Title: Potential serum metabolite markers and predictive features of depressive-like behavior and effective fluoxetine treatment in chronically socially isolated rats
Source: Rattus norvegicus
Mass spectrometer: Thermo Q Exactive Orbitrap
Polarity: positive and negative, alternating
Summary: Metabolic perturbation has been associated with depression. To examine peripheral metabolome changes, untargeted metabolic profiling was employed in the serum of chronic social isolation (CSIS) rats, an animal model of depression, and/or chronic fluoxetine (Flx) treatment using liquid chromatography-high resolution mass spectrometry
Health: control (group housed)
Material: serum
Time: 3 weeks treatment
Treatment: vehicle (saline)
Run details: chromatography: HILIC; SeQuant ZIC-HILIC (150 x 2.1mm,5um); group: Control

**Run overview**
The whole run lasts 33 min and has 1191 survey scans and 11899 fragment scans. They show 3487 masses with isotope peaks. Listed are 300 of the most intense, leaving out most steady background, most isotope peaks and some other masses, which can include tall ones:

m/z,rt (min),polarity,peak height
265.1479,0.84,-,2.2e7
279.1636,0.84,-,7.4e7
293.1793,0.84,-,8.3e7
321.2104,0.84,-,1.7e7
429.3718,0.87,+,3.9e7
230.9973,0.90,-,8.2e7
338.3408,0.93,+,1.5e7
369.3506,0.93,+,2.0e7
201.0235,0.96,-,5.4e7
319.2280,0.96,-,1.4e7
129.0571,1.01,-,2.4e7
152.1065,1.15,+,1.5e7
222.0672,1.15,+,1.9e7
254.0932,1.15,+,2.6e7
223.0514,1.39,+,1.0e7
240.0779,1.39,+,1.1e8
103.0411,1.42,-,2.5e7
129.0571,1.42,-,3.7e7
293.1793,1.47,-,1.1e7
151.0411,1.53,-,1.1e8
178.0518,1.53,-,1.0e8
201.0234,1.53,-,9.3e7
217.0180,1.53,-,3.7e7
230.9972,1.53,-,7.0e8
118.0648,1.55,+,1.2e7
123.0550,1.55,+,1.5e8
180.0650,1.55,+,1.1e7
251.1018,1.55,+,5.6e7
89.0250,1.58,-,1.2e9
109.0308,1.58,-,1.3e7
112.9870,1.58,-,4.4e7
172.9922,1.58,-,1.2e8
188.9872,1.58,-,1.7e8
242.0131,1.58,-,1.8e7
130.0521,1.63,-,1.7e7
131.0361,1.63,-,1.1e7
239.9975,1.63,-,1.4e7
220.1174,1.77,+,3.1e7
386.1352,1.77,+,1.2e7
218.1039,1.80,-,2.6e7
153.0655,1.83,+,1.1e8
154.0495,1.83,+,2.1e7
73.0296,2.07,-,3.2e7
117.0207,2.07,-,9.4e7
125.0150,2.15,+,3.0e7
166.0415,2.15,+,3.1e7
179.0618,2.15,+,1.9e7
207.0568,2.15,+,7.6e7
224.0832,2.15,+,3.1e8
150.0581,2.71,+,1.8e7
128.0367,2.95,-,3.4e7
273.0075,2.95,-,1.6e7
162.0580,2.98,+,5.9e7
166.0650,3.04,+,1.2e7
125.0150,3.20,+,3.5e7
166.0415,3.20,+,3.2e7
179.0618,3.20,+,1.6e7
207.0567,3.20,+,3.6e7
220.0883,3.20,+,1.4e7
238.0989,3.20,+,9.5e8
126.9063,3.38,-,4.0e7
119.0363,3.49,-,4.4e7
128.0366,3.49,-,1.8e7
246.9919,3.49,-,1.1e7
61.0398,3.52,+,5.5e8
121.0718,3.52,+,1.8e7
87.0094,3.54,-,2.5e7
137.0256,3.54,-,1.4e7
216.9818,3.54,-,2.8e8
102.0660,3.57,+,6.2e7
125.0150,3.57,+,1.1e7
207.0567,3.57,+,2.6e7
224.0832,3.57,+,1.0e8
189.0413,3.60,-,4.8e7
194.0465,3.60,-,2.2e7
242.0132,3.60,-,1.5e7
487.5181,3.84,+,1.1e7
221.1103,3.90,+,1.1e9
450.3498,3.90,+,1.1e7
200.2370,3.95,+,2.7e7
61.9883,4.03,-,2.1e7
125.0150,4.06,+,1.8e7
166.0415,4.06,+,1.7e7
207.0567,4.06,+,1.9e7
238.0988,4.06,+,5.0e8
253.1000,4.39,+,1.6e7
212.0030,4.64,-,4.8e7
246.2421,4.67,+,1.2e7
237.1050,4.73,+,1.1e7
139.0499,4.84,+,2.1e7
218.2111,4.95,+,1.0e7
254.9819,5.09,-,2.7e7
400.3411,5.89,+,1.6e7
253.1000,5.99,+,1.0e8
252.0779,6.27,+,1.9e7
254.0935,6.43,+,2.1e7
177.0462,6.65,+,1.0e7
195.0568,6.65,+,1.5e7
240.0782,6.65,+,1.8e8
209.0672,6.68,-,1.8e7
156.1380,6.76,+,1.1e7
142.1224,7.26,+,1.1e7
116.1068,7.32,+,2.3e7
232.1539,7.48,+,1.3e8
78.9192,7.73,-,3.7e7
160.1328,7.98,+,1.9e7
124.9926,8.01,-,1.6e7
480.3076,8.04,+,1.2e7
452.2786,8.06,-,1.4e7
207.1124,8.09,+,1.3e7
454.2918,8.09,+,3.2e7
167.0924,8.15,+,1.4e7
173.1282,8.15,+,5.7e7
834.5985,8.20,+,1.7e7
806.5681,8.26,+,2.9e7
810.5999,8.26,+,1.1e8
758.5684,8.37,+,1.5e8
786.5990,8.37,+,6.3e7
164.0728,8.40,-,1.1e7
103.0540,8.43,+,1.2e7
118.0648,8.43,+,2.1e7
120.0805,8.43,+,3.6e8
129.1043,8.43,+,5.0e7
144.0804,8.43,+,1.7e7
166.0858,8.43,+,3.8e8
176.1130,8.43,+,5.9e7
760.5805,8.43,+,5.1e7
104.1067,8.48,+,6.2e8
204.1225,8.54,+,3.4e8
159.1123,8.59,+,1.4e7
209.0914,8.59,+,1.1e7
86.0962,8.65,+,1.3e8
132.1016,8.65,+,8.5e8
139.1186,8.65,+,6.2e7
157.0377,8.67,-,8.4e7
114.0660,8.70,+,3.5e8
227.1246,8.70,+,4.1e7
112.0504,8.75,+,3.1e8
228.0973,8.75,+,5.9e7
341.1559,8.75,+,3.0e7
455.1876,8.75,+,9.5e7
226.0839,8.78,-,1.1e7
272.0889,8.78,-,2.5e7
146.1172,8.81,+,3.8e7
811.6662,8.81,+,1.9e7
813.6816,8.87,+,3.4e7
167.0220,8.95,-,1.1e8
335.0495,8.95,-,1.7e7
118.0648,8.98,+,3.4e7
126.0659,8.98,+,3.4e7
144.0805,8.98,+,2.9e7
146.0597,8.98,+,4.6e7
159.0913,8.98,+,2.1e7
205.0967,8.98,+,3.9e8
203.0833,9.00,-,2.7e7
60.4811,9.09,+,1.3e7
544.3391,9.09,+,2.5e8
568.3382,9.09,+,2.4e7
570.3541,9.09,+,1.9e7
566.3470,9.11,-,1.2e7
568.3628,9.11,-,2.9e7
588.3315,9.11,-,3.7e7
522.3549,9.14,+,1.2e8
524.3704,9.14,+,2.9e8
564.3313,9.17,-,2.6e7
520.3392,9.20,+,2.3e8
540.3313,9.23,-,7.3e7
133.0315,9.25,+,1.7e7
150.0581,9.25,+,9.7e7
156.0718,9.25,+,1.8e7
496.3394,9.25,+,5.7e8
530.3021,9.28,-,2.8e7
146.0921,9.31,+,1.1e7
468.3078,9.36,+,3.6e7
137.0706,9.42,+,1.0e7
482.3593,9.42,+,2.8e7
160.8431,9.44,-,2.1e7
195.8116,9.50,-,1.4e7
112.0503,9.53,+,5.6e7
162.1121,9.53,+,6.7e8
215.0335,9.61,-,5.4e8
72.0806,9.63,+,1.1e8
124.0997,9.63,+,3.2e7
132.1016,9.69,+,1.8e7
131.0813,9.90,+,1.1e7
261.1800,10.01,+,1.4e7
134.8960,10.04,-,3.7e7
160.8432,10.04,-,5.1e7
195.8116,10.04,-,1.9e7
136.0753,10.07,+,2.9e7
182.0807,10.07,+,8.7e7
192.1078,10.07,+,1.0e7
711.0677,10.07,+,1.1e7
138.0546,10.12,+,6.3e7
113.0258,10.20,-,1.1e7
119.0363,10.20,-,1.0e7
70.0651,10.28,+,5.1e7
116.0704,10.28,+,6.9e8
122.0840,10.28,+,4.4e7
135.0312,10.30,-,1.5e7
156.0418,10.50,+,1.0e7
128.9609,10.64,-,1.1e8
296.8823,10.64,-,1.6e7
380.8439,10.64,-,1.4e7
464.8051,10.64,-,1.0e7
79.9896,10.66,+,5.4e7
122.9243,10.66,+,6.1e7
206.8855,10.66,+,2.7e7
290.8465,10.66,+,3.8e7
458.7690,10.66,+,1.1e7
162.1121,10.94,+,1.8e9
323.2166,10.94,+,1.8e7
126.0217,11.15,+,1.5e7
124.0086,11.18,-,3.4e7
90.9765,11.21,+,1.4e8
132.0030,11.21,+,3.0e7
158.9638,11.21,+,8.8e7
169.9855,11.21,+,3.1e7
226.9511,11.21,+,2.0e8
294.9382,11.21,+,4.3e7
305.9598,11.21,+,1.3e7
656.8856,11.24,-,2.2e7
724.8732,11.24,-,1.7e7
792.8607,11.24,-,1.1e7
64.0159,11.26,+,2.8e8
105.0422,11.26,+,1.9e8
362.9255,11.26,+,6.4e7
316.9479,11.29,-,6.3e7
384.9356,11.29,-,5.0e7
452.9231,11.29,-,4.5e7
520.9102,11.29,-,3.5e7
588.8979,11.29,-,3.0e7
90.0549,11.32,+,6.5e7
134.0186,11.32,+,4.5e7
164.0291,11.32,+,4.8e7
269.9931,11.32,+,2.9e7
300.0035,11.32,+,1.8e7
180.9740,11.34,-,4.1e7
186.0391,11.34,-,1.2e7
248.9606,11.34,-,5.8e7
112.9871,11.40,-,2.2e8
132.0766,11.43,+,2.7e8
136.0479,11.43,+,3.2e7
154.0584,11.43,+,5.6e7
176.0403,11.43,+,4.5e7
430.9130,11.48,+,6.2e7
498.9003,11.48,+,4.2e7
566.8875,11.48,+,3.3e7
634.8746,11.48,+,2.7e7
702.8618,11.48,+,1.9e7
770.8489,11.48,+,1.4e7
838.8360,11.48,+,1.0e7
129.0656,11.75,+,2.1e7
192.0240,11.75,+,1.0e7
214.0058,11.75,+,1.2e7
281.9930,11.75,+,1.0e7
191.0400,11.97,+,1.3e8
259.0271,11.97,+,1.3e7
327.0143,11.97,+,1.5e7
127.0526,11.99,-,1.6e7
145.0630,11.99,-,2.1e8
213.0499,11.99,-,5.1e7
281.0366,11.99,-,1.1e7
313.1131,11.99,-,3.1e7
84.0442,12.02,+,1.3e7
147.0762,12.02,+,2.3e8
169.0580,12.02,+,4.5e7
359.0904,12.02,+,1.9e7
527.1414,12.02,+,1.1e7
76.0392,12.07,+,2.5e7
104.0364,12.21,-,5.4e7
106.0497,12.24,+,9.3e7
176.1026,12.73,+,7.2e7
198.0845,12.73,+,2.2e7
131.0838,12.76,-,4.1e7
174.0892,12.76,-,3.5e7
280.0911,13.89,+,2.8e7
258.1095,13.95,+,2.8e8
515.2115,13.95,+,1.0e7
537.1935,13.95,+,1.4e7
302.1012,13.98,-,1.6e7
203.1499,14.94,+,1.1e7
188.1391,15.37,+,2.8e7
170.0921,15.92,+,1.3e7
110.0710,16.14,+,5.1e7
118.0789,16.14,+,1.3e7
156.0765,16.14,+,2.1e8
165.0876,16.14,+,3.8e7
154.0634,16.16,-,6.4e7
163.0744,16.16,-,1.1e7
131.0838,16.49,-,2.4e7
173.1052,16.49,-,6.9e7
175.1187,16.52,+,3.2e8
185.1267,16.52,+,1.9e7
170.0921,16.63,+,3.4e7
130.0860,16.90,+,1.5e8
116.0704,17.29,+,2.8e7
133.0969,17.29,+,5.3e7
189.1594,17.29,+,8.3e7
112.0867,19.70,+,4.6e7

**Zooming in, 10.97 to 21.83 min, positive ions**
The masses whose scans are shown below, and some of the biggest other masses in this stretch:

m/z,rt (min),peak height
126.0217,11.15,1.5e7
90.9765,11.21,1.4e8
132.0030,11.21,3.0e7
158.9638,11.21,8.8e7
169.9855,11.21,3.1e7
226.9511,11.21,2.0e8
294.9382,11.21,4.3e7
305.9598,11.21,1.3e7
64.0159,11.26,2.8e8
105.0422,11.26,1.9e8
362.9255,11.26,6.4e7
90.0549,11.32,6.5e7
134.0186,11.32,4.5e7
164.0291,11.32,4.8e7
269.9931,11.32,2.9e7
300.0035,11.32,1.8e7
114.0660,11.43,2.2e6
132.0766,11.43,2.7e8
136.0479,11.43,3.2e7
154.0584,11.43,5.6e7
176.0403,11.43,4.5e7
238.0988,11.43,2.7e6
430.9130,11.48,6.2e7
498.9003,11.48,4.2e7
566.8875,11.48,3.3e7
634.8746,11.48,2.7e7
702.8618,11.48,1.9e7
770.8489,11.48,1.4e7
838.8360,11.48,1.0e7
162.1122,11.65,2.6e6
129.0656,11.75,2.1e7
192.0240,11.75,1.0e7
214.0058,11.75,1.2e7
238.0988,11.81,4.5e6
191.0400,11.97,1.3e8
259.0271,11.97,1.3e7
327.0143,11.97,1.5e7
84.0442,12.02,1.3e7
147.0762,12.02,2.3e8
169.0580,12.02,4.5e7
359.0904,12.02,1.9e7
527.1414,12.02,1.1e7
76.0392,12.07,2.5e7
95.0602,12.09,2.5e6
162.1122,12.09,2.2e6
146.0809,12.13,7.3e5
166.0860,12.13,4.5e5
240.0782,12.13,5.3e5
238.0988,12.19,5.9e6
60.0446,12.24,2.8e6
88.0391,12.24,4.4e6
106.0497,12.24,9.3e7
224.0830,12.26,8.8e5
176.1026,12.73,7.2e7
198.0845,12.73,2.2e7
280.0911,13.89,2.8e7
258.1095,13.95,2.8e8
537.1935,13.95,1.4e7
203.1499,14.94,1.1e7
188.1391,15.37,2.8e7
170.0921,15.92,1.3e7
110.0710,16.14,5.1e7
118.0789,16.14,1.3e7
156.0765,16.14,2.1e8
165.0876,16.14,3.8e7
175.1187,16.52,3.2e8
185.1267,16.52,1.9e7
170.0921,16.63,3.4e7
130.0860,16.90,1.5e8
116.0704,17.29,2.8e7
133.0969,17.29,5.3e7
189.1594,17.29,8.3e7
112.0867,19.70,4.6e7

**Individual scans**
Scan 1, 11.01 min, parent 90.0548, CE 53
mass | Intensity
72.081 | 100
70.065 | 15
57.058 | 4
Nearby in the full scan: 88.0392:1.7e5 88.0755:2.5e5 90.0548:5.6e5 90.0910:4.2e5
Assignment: Ion formula C3H8NO2+; adduct and structure open. Some main peaks are unassigned, so the spectrum may be mixed.

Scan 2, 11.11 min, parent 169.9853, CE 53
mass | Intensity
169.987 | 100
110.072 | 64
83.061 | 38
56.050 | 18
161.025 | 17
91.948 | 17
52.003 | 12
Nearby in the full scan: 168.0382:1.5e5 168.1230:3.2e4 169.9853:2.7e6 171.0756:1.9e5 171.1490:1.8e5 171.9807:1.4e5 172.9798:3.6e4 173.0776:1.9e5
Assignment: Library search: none. Formula: undetermined.

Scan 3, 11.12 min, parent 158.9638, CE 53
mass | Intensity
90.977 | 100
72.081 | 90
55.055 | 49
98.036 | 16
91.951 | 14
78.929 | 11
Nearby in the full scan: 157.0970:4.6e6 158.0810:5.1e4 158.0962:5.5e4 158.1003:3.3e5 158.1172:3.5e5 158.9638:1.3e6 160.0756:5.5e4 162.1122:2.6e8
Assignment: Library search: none. Formula: undetermined.

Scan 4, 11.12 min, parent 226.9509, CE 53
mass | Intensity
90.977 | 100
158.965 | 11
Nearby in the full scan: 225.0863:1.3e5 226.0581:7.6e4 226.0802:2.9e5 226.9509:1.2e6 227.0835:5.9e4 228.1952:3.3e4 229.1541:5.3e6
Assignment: Likely salt cluster ion. A better scan would help confirm this.

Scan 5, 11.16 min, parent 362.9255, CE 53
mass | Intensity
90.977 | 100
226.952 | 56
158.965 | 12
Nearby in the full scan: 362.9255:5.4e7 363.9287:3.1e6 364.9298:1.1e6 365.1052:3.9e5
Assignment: Likely salt cluster ion.

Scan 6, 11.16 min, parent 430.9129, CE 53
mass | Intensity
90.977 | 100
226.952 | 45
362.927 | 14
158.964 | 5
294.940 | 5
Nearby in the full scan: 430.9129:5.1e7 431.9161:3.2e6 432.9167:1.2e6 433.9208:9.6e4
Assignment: Likely salt cluster ion.

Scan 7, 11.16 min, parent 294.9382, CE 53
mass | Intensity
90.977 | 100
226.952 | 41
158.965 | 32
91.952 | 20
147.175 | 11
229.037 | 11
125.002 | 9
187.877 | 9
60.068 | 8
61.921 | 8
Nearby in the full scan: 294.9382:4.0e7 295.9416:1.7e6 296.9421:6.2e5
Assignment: Likely salt cluster ion.

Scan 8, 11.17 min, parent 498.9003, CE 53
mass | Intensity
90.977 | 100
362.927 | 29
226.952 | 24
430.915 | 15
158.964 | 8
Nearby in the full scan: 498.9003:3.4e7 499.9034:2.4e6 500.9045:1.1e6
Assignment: Likely salt cluster ion.

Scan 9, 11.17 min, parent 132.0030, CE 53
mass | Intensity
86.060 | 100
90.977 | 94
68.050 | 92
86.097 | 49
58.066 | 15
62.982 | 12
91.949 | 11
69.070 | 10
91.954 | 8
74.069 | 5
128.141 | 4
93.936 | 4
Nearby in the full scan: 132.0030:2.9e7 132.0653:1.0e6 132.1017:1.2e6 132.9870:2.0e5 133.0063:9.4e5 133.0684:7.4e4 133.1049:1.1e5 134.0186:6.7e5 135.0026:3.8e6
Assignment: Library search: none. Formula: undetermined.

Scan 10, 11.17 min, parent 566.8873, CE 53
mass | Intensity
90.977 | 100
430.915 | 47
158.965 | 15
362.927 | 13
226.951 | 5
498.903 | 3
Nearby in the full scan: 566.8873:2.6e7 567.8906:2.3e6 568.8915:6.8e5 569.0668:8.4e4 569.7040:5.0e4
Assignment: Likely salt cluster ion.

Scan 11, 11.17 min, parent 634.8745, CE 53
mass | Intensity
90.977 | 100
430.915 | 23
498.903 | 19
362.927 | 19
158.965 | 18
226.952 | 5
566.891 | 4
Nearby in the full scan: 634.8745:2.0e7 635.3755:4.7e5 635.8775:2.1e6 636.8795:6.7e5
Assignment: Likely salt cluster ion.

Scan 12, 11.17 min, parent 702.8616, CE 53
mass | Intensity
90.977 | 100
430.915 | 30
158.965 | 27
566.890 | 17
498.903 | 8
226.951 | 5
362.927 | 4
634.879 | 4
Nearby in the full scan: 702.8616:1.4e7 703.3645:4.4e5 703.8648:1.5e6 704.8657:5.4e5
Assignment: Likely salt cluster ion.

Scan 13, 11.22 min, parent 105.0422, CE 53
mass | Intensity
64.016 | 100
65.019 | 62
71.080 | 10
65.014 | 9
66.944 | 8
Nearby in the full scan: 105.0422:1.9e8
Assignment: Ion formula probably C4H6N2Na+.
Peak assignments: m/z 64.016 C2H3NNa+ (C2H3N lost)

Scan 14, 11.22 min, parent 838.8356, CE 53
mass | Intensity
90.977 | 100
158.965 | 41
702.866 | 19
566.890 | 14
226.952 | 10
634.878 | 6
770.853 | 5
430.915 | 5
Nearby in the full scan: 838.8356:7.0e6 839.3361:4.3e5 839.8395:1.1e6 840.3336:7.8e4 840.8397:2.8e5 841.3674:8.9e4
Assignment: Likely salt cluster ion.

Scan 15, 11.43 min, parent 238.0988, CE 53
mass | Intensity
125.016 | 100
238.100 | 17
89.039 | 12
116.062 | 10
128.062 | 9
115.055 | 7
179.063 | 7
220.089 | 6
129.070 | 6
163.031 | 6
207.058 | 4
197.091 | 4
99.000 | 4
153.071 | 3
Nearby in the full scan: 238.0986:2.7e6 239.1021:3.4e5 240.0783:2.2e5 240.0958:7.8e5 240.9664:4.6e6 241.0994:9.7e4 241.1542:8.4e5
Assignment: [M+H]+, C13H16ClNO, CNC1(c2ccccc2Cl)CCCCC1=O, Ketamine [level 2] Isomers are not excluded.
Peak assignments: m/z 89.039 C7H5+; m/z 99.000 C5H4Cl+; m/z 115.055 C9H7+; m/z 125.016 C7H6Cl+ chlorobenzyl; m/z 129.070 C10H9+; m/z 163.031 C10H8Cl+ (C3H9NO lost); m/z 238.100 precursor

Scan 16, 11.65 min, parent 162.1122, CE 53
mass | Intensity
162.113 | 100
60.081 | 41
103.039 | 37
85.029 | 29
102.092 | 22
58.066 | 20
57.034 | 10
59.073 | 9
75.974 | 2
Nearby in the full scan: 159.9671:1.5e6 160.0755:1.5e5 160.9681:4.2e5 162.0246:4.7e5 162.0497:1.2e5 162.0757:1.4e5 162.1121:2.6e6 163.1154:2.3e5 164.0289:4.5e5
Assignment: Ion formula C7H16NO3+; adduct and structure open.
Peak assignments: m/z 57.034 C3H5O+; m/z 58.066 C3H8N+; m/z 60.081 C3H10N+; m/z 85.029 C4H5O2+; m/z 102.092 C5H12NO+ (C2H4O2 lost); m/z 103.039 C4H7O3+ (C3H9N lost); m/z 162.113 precursor

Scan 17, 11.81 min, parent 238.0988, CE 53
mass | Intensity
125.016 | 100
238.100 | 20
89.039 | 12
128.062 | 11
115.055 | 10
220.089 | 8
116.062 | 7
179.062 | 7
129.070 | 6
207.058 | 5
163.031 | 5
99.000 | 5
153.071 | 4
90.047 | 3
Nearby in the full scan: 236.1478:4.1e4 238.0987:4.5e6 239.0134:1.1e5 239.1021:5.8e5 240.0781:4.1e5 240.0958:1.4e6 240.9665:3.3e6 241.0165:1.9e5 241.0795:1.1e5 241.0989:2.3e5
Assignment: [M+H]+ of Ketamine (C13H16ClNO); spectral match. c1(Cl)ccccc1C1(NC)CCCCC1=O.
Peak assignments: m/z 89.039 C7H5+; m/z 99.000 C5H4Cl+; m/z 115.055 C9H7+; m/z 125.016 C7H6Cl+ chlorobenzyl; m/z 128.062 C10H8+•; m/z 129.070 C10H9+; m/z 163.031 C10H8Cl+ (C3H9NO lost); m/z 238.100 precursor

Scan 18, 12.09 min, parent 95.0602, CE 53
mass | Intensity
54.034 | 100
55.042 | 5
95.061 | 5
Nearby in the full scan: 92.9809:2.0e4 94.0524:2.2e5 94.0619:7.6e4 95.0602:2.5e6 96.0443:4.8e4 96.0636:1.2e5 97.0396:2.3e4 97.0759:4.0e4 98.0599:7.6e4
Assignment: Ion formula C5H7N2+; adduct and structure open.
Peak assignments: m/z 54.034 C3H4N+ (C2H3N lost)

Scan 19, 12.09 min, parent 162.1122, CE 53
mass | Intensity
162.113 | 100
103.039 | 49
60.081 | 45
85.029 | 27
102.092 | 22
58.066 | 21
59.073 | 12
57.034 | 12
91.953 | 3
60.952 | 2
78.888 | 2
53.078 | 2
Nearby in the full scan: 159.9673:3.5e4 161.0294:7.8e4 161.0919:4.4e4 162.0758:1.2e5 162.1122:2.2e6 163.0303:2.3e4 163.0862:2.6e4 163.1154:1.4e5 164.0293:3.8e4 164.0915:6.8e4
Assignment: Ion formula C7H16NO3+; adduct and structure open. Class: Organonitrogen compounds.
Peak assignments: m/z 57.034 C3H5O+; m/z 58.066 C3H8N+; m/z 60.081 C3H10N+; m/z 85.029 C4H5O2+; m/z 102.092 C5H12NO+ (C2H4O2 lost); m/z 103.039 C4H7O3+ (C3H9N lost); m/z 162.113 precursor

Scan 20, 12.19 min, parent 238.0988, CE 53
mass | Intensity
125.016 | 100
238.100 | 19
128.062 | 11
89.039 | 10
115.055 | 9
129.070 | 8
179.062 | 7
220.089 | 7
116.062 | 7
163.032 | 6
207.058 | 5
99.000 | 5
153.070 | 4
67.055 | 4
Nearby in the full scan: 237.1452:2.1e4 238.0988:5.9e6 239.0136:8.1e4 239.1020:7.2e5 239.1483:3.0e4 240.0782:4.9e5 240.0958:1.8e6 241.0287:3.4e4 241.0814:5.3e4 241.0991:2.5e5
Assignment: Putatively Ketamine (C13H16ClNO, [M+H]+): CNC1(c2ccccc2Cl)CCCCC1=O.
Peak assignments: m/z 67.055 C5H7+; m/z 89.039 C7H5+; m/z 99.000 C5H4Cl+; m/z 115.055 C9H7+; m/z 125.016 C7H6Cl+ chlorobenzyl; m/z 128.062 C10H8+•; m/z 129.070 C10H9+; m/z 163.032 C10H8Cl+ (C3H9NO lost); m/z 238.100 precursor

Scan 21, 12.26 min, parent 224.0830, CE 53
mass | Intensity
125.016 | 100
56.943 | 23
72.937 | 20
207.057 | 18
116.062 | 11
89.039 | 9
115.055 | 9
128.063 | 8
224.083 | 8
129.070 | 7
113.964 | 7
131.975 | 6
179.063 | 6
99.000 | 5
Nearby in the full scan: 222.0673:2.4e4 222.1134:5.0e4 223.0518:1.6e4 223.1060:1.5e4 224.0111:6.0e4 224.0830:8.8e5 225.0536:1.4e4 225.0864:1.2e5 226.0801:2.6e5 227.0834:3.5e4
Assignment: Ion formula C12H15ClNO+; adduct and structure open.
Peak assignments: m/z 89.039 C7H5+; m/z 99.000 C5H4Cl+; m/z 115.055 C9H7+; m/z 116.062 C9H8+•; m/z 125.016 C7H6Cl+ (C5H9NO lost); m/z 129.070 C10H9+ (C2H6ClNO lost); m/z 179.063 C11H12Cl+ (CH3NO lost); m/z 207.057 C12H12ClO+ (NH3 lost); m/z 224.083 precursor

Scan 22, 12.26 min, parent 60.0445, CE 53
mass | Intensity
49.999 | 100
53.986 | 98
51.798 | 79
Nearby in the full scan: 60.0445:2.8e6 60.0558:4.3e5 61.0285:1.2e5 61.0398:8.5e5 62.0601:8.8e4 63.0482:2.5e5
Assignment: Ion formula C2H6NO+; adduct and structure open. Possibly formed in the source. Some main peaks are unassigned, so the spectrum may be mixed.

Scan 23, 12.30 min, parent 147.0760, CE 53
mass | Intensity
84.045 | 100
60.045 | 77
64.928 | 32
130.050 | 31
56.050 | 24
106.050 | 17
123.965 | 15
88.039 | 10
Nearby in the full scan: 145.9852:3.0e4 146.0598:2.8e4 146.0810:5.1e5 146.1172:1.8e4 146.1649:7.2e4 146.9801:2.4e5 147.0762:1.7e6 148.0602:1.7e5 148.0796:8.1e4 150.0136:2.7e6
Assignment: Ion formula C5H11N2O3+; adduct and structure open.
Peak assignments: m/z 56.050 C3H6N+ (C2H5NO3 lost); m/z 60.045 C2H6NO+ (C3H5NO2 lost); m/z 84.045 C4H6NO+ (CH5NO2 lost); m/z 88.039 C3H6NO2+ (C2H5NO lost); m/z 106.050 C3H8NO3+ (C2H3N lost); m/z 130.050 C5H8NO3+ (NH3 lost)

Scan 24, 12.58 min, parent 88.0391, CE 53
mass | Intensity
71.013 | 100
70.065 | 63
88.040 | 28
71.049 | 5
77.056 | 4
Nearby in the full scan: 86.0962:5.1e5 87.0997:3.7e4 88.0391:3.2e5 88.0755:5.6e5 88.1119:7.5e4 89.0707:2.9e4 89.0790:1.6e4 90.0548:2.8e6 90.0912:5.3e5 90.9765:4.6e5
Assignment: Ion formula C3H6NO2+; adduct and structure open.
Peak assignments: m/z 71.013 C3H3O2+ (NH3 lost); m/z 88.040 precursor

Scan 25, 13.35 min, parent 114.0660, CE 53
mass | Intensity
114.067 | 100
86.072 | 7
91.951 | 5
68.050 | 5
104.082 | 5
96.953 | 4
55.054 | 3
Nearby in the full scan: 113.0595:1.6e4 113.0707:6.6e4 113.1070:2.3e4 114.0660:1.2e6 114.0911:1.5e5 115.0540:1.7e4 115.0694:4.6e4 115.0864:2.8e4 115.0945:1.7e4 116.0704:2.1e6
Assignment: Ion formula C4H8N3O+; adduct and structure open.

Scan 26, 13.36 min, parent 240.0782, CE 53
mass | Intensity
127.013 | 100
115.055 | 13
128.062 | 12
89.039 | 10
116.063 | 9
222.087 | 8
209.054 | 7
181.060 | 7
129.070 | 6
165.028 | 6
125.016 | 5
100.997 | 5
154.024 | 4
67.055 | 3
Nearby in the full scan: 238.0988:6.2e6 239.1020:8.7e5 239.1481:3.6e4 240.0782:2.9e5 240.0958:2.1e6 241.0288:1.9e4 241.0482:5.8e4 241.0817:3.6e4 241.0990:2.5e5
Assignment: Ion formula C12H15ClNO2+; adduct and structure open. A better scan would help confirm this. Some main peaks are unassigned, so the spectrum may be mixed. The spectrum may be mixed.

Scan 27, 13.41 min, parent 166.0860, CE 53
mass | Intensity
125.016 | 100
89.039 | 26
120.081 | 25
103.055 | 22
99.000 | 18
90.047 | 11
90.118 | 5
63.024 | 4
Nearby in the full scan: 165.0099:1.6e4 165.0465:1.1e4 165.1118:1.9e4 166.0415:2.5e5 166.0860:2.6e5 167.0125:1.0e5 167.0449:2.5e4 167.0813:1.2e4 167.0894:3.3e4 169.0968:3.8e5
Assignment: Ion formula C9H12NO2+; adduct and structure open. Some main peaks are unassigned, so the spectrum may be mixed. The spectrum may be mixed.

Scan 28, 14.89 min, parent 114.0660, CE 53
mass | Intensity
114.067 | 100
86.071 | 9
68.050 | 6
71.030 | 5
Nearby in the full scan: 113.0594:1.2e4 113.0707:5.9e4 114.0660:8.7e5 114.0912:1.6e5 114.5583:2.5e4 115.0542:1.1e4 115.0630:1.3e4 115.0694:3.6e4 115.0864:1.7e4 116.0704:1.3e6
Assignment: C4H8N3O+; most likely C4H7N3O as [M+H]+. No structure assigned.

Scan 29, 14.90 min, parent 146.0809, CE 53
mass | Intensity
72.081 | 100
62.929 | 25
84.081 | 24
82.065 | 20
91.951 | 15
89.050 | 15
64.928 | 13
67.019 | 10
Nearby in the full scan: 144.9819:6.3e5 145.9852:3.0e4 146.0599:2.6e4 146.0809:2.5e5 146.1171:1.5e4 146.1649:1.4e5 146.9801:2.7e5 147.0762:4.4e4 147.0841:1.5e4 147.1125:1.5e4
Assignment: C6H12NO3+; most likely C6H11NO3 as [M+H]+. No structure assigned. Class: Carboxylic acids and derivatives.
Peak assignments: m/z 67.019 C4H3O+; m/z 72.081 C4H10N+ (C2H2O3 lost); m/z 82.065 C5H8N+ (CH2O2 + H2O lost); m/z 84.081 C5H10N+ (CH2O3 lost)

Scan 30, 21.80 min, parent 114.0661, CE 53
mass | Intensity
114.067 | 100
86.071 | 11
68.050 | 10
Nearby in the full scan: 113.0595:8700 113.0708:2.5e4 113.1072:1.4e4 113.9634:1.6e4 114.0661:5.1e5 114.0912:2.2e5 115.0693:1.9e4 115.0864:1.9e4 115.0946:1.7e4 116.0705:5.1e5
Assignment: C4H8N3O+; most likely C4H7N3O as [M+H]+. No structure assigned. A better scan would help confirm this.
Peak assignments: m/z 86.071 C3H8N3+ (CO lost); m/z 114.067 precursor
Chance of each structure for C4H7N3O [M+H]+: Creatinine, CN1CC(=O)NC1=N (25%); other (75%)

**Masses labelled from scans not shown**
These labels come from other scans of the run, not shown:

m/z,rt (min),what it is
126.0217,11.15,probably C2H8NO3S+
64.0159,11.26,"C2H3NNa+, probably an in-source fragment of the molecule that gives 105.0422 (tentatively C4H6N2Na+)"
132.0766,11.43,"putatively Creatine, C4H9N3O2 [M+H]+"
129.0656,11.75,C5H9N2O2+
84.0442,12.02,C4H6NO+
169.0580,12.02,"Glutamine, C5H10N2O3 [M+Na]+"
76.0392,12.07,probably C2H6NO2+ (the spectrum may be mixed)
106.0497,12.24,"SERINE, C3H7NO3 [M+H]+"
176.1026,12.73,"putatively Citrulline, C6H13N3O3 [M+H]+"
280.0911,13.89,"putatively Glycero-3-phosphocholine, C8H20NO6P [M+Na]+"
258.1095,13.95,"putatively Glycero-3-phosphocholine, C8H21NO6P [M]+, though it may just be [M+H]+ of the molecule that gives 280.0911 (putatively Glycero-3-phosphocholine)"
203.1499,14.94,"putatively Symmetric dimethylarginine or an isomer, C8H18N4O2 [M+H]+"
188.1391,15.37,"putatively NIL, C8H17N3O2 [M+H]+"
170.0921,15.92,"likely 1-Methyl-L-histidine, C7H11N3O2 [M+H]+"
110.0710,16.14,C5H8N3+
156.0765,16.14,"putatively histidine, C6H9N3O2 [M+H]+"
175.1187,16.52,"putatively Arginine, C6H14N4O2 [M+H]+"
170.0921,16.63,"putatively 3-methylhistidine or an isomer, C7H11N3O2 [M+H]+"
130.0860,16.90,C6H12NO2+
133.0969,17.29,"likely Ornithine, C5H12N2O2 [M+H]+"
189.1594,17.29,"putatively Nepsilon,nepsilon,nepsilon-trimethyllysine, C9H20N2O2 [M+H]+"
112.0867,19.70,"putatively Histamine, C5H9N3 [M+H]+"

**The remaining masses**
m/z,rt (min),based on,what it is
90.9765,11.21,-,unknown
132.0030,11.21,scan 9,unknown
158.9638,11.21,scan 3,unknown
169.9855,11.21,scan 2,unknown
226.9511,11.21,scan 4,probably a salt cluster ion
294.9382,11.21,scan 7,probably a salt cluster ion
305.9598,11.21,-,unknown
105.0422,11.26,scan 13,tentatively C4H6N2Na+
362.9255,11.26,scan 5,probably a salt cluster ion
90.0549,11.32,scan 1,probably C3H8NO2+ (the spectrum may be mixed)
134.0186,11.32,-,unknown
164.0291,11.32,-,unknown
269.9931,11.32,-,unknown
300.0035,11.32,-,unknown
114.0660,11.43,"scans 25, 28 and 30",probably C4H7N3O [M+H]+
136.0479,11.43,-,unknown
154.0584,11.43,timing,probably [M+Na]+ of the molecule that gives 132.0766 (putatively Creatine)
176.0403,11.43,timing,probably [M+2Na-H]+ of the molecule that gives 132.0766 (putatively Creatine)
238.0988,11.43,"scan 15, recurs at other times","putatively Ketamine, C13H16ClNO [M+H]+ (perhaps background, or a peak's tail)"
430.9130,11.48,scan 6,probably a salt cluster ion
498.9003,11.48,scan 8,probably a salt cluster ion
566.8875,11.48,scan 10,probably a salt cluster ion
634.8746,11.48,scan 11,probably a salt cluster ion
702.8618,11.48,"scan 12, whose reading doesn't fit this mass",unknown
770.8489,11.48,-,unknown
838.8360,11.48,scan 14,probably a salt cluster ion
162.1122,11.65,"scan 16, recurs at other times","C7H16NO3+ (perhaps background, or a peak's tail)"
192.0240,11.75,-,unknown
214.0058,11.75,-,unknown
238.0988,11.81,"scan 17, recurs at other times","putatively Ketamine, C13H16ClNO [M+H]+ (perhaps background, or a peak's tail)"
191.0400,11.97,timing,probably [M+2Na-H]+ of the molecule that gives 169.0580 (Glutamine)
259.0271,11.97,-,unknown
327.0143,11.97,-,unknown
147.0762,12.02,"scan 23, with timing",probably [M+H]+ of the molecule that gives 169.0580 (Glutamine)
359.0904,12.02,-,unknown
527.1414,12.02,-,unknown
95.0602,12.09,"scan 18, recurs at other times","C5H7N2+ (perhaps background, or a peak's tail)"
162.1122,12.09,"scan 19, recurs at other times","C7H16NO3+ (perhaps background, or a peak's tail)"
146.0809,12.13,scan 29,probably C6H11NO3 [M+H]+
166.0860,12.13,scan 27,probably C9H12NO2+ (the spectrum may be mixed)
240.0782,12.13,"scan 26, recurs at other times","probably C12H15ClNO2+ (the spectrum may be mixed) (perhaps background, or a peak's tail)"
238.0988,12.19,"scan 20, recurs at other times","putatively Ketamine, C13H16ClNO [M+H]+ (perhaps background, or a peak's tail)"
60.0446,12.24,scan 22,probably C2H6NO+ (the spectrum may be mixed)
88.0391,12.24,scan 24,C3H6NO2+
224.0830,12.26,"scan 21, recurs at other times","C12H15ClNO+ (perhaps background, or a peak's tail)"
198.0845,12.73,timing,probably [M+Na]+ of the molecule that gives 176.1026 (putatively Citrulline)
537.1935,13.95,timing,probably [2M+Na]+ of the molecule that gives 280.0911 (putatively Glycero-3-phosphocholine)
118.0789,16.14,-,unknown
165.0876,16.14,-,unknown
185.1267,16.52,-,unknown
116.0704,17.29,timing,probably [M+H-NH3]+ of the molecule that gives 133.0969 (likely Ornithine)

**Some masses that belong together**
- At 11.43 min, 3 masses probably come from one molecule, putatively Creatine (C4H9N3O2): 132.0766 [M+H]+, 154.0584 [M+Na]+ and 176.0403 [M+2Na-H]+.
- At 12.02 min, 3 masses probably come from one molecule, Glutamine (C5H10N2O3): 169.0580 [M+Na]+, 147.0762 [M+H]+ and 191.0400 [M+2Na-H]+.
- At 12.73 min, 2 masses probably come from one molecule, putatively Citrulline (C6H13N3O3): 176.1026 [M+H]+ and 198.0845 [M+Na]+.
- At 13.89 min, 2 masses probably come from one molecule, putatively Glycero-3-phosphocholine (C8H20NO6P): 280.0911 [M+Na]+ and 537.1935 [2M+Na]+.
- At 17.29 min, 2 masses probably come from one molecule, likely Ornithine (C5H12N2O2): 133.0969 [M+H]+ and 116.0704 [M+H-NH3]+.